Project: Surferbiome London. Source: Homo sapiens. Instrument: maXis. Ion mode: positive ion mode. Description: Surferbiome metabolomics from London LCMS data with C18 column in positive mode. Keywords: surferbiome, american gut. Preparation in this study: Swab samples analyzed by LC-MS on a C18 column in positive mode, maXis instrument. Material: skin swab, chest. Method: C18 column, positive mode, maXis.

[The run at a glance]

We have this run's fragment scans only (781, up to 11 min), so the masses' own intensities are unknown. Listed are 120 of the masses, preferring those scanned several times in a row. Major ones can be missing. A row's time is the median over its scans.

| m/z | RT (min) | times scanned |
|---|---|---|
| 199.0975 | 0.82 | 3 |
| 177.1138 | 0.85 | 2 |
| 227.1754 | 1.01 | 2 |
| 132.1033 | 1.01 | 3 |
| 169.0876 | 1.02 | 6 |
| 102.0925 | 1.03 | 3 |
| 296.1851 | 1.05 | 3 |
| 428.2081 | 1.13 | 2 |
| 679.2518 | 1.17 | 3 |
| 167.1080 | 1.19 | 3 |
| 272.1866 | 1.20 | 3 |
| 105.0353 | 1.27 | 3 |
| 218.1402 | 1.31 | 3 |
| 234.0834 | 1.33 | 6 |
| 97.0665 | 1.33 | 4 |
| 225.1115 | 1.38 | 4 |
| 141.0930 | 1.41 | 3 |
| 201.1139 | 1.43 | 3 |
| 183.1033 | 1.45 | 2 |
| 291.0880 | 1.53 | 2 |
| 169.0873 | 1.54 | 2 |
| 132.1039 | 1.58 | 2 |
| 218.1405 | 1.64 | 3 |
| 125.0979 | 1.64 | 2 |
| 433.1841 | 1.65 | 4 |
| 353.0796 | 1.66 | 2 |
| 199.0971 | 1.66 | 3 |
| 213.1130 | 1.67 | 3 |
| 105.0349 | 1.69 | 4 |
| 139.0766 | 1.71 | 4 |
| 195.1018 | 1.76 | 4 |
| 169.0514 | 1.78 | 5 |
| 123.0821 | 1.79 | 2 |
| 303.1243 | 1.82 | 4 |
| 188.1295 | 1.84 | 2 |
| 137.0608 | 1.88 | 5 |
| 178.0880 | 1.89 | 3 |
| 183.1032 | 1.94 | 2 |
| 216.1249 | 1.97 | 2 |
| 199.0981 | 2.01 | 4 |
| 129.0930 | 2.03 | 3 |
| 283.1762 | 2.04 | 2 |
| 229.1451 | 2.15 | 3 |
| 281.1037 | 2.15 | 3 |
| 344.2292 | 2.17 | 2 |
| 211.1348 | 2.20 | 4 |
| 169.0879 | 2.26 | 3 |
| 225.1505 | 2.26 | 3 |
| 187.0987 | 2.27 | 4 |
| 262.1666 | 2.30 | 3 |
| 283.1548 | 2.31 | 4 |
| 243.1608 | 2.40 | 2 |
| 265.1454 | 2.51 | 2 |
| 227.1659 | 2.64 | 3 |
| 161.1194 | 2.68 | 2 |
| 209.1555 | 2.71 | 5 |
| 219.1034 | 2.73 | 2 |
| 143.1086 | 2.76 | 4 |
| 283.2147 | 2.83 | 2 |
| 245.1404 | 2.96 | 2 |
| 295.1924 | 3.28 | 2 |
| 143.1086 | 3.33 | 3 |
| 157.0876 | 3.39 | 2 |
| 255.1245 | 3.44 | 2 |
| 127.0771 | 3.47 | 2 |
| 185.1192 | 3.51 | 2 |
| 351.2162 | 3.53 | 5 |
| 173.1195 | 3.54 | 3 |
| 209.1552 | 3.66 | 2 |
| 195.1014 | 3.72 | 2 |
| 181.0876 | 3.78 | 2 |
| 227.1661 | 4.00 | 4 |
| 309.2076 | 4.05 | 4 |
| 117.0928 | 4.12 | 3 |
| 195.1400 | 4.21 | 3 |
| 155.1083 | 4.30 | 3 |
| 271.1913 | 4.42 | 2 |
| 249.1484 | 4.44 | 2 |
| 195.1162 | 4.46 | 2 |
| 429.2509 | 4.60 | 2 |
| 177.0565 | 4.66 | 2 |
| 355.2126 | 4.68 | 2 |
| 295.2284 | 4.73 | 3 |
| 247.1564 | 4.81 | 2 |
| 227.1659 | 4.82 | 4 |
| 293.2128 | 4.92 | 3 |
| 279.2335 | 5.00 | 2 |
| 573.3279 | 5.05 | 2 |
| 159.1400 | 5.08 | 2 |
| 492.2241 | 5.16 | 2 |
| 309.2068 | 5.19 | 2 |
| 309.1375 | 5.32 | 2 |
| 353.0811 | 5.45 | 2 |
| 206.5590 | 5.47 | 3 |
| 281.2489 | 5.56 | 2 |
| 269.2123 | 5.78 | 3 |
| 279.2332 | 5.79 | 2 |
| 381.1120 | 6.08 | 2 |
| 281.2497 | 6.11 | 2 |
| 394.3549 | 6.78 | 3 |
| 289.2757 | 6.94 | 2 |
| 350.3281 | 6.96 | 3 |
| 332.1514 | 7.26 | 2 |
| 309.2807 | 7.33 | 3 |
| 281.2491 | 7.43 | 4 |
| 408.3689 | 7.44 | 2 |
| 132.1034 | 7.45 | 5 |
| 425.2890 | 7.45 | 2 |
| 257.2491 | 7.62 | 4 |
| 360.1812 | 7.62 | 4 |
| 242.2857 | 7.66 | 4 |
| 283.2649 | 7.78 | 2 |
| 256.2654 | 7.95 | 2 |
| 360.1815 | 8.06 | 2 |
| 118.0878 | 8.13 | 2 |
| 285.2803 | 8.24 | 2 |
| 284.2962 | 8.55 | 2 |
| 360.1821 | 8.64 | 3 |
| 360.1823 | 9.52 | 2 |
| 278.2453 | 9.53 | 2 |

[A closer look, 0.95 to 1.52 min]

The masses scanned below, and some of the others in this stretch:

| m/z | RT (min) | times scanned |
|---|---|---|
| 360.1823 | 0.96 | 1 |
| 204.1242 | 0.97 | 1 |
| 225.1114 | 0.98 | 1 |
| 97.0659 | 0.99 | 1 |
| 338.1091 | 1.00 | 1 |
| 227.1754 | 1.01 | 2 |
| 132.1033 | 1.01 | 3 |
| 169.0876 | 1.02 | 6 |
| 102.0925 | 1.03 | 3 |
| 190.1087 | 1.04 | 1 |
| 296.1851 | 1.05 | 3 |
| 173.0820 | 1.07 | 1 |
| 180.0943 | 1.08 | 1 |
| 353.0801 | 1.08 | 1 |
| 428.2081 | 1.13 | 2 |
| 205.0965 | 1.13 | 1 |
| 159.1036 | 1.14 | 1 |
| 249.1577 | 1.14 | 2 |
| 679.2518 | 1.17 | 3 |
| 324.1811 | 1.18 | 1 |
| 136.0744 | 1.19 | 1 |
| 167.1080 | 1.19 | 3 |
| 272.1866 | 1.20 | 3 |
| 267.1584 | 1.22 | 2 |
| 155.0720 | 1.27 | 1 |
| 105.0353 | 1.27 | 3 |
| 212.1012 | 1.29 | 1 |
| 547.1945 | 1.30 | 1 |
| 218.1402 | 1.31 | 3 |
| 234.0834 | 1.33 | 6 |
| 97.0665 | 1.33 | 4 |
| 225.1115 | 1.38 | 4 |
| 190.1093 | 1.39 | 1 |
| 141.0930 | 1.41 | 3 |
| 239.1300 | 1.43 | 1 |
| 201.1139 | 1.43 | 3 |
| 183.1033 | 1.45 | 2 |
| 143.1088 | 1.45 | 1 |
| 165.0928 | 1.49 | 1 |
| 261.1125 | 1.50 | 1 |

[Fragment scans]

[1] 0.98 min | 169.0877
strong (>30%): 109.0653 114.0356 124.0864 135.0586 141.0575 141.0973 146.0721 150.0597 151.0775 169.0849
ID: Losses from the precursor: H2O to 151.0775, C2H4O2 to 109.0653. Small ions: 109.0653 C7H9O+.

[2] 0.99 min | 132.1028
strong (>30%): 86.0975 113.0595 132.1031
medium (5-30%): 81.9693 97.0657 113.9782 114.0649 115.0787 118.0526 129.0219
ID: Losses from the precursor: H2O + NH3 to 97.0657, CH2O2 to 86.0975.

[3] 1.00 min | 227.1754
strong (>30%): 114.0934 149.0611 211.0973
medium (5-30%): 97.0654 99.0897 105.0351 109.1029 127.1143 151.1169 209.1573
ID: Ion formula probably C12H23N2O2+. The call may need more than this one scan. Some main peaks are unassigned, so the spectrum may be mixed.

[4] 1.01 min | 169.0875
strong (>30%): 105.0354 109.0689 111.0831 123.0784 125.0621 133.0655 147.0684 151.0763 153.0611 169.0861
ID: Losses from the precursor: H2O to 151.0763, 2 H2O to 133.0655.

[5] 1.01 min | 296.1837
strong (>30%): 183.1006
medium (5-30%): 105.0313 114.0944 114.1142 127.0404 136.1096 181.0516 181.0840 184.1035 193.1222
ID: Ion formula probably C14H27NNaO4+. This scan alone may not settle the call.
Annotated peaks:
  193.1222 C12H17O2+
  183.1006 C10H15O3+
  136.1096 C7H15NNa+
  105.0313 C5H6NaO+

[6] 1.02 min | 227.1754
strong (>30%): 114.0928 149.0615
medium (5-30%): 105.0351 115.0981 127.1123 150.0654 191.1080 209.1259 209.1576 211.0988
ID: Ion formula probably C12H23N2O2+. Some main peaks are unassigned, so the spectrum may be mixed.

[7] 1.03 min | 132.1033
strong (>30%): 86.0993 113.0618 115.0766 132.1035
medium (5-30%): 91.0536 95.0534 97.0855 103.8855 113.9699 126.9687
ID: Losses from the precursor: NH3 to 115.0766.

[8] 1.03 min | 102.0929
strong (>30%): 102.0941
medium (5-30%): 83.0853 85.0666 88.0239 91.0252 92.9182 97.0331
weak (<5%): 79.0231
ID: Losses from the precursor: NH3 to 85.0666.

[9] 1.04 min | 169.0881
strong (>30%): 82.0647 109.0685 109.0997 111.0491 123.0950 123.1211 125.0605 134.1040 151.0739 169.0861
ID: Unknown.

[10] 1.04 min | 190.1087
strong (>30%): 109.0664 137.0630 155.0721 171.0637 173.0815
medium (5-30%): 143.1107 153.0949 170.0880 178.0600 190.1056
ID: Ion formula probably C8H16NO4+. This scan alone may not settle the call. Some main peaks are unassigned, so the spectrum may be mixed.

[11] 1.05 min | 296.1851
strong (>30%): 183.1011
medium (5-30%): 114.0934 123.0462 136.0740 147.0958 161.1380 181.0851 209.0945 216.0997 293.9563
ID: Ion formula probably C16H26NO4+.
Annotated peaks:
  216.0997 C13H14NO2+
  183.1011 C10H15O3+
  181.0851 C10H13O3+

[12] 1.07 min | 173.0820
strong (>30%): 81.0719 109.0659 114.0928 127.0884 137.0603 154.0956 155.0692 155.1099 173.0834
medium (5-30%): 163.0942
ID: Losses from the precursor: 2 H2O to 137.0603, CH2O2 + H2O to 109.0659.

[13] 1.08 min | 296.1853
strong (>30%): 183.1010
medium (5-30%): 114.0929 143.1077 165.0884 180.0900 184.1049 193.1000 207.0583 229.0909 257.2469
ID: Ion formula probably C16H26NO4+.
Annotated peaks:
  193.1000 C15H13+
  183.1010 C10H15O3+

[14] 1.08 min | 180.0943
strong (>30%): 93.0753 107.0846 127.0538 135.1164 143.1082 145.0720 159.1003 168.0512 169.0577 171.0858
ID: Small ions: 135.1164 C10H15+, 127.0538 C10H7+, 107.0846 C8H11+.

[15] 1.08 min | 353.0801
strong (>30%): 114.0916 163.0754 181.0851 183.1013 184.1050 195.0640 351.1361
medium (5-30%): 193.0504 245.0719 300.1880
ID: Small ions: 114.0916 C6H12NO+. Formula candidates: C15H17N2O6S+ 0.37.

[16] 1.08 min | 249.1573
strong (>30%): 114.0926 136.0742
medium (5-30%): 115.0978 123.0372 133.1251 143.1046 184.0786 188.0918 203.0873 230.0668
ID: Unassigned.

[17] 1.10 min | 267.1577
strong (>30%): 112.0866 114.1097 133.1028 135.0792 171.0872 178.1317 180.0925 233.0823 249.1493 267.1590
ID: Ion formula probably C15H23O4+. This scan alone may not settle the call. Some main peaks are unassigned, so the spectrum may be mixed.

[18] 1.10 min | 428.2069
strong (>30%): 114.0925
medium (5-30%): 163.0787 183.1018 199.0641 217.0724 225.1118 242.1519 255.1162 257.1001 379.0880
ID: Ion formula probably C24H30NO6+. This scan alone may not settle the call.

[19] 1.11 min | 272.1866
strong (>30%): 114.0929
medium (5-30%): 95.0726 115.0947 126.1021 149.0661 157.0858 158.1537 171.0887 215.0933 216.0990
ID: Small ions: 158.1537 C9H20NO+, 157.0858 C8H13O3+.

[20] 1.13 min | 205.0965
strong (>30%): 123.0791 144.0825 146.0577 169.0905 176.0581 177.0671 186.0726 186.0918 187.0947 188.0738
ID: Ion formula C11H13N2O2+; adduct and structure open. This scan alone may not settle the call. Some main peaks are unassigned, so the spectrum may be mixed.

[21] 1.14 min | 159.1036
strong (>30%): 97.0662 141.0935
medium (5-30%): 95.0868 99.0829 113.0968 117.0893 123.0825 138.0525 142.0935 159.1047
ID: Losses from the precursor: 2 H2O to 123.0825, CH2O2 to 113.0968, C2H4O2 to 99.0829, CH2O2 + H2O to 95.0868.

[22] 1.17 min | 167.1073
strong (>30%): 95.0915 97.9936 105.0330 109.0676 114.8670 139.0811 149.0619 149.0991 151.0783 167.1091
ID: Unknown.

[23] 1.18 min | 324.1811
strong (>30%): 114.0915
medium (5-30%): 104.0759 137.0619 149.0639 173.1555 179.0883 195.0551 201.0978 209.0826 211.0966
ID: C17H26NO5+; most likely C17H25NO5 as [M+H]+. No structure assigned. Some main peaks are unassigned, so the spectrum may be mixed.

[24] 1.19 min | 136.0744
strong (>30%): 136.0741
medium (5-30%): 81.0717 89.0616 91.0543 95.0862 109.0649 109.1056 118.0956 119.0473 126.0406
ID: Losses from the precursor: NH3 to 119.0473. Small ions: 109.0649 C7H9O+, 91.0543 C7H7+. Commonly read as 91.0543 (benzyl or tropylium), though other structures fit.

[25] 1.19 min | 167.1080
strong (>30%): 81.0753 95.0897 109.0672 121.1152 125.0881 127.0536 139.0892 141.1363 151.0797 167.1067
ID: Ion formula C10H15O2+; adduct and structure open. This scan alone may not settle the call. Some main peaks are unassigned, so the spectrum may be mixed.

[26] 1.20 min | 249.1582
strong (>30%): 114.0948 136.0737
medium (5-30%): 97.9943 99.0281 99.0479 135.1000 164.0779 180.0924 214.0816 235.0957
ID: Ion formula probably C12H22N2NaO2+. This ion alone may not settle the call. Some main peaks are unassigned, so the spectrum may be mixed.

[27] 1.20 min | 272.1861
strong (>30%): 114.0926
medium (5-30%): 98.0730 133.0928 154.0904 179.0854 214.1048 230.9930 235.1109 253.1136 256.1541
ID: Ion formula probably C14H26NO4+. Some main peaks are unassigned, so the spectrum may be mixed.

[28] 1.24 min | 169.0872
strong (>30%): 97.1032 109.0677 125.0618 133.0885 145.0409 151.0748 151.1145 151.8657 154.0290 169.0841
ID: Ion formula C9H13O3+; adduct and structure open. This scan alone may not settle the call. Some main peaks are unassigned, so the spectrum may be mixed.

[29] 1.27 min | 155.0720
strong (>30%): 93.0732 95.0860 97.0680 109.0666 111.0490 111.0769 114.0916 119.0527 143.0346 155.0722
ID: Losses from the precursor: CH2O2 to 109.0666. Small ions: 95.0860 C7H11+.

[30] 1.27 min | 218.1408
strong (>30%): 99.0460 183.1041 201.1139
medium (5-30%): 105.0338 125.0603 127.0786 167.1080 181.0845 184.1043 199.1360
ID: Losses from the precursor: NH3 to 201.1139.

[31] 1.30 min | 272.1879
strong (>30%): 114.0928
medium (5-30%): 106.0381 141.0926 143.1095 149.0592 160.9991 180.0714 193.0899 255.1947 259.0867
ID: Unassigned.

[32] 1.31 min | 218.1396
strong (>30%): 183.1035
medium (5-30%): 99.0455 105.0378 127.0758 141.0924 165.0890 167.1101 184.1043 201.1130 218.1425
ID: Ion formula C10H20NO4+; adduct and structure open.

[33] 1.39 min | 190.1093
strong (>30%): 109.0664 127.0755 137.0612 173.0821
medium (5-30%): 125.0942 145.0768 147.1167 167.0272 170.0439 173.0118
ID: Losses from the precursor: NH3 to 173.0821. Small ions: 127.0755 C7H11O2+.

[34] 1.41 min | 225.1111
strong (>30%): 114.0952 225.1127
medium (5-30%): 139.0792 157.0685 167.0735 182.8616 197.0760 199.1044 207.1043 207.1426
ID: Ion formula probably C12H17O4+. This scan alone may not settle the call. Some main peaks are unassigned, so the spectrum may be mixed.

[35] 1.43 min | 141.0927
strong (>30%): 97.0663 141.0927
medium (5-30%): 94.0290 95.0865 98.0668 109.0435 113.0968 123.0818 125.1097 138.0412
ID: Losses from the precursor: H2O to 123.0818, CO to 113.0968, CH2O2 to 95.0865.

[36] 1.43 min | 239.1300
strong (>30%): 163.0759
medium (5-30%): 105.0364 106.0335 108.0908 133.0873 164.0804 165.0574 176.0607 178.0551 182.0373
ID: Unassigned.

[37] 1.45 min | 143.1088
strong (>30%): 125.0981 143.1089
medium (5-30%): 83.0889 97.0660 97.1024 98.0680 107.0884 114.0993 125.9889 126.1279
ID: Losses from the precursor: H2O to 125.0981, CH2O2 to 97.1024, C2H6O to 97.0660.

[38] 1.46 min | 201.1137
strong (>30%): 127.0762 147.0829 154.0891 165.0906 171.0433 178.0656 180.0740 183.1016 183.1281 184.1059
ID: Ion formula probably C10H17O4+. This ion alone may not settle the call. Some main peaks are unassigned, so the spectrum may be mixed.

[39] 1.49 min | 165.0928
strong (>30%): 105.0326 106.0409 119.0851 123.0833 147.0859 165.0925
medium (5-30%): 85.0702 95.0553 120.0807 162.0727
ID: No confident match or formula.

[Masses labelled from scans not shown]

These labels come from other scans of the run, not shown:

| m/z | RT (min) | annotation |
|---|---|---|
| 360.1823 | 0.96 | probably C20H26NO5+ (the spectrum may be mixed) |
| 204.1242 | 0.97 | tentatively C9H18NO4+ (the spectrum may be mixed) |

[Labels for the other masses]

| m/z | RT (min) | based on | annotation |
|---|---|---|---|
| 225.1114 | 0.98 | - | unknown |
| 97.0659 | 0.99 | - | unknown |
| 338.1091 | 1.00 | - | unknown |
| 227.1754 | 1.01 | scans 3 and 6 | tentatively C12H23N2O2+ (the spectrum may be mixed) |
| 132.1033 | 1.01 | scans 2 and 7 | unknown |
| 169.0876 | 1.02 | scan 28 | probably C9H13O3+ (the spectrum may be mixed) |
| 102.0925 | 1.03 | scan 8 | unknown |
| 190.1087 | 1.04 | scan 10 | tentatively C8H16NO4+ (the spectrum may be mixed) |
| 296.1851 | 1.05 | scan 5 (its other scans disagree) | tentatively C14H27NNaO4+ |
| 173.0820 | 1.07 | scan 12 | unknown |
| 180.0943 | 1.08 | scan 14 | unknown |
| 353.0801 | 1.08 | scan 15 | unknown |
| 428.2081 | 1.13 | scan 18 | tentatively C24H30NO6+ |
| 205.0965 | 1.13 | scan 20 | probably C11H13N2O2+ (the spectrum may be mixed) |
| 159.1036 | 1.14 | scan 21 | unknown |
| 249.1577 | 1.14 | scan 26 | tentatively C12H22N2NaO2+ (the spectrum may be mixed) |
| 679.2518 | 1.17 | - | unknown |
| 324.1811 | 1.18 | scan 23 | probably C17H25NO5 [M+H]+ (the spectrum may be mixed) |
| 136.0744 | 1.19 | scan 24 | unknown |
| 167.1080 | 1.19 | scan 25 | probably C10H15O2+ (the spectrum may be mixed) |
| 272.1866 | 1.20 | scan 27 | tentatively C14H26NO4+ (the spectrum may be mixed) |
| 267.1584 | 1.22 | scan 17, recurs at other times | tentatively C15H23O4+ (the spectrum may be mixed) (perhaps background, or a peak's tail) |
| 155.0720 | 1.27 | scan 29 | unknown |
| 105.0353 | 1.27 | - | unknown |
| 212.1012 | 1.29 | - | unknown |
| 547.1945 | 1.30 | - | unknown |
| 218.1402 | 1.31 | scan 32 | probably C10H20NO4+ |
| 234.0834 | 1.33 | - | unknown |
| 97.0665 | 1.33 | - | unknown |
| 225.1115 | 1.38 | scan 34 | tentatively C12H17O4+ (the spectrum may be mixed) |
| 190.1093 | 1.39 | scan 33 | unknown |
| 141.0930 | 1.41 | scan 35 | unknown |
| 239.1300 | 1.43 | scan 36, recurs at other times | unknown (perhaps background, or a peak's tail) |
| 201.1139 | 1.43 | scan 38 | tentatively C10H17O4+ (the spectrum may be mixed) |
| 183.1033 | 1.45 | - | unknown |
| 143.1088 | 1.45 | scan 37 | unknown |
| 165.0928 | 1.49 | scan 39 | unknown |
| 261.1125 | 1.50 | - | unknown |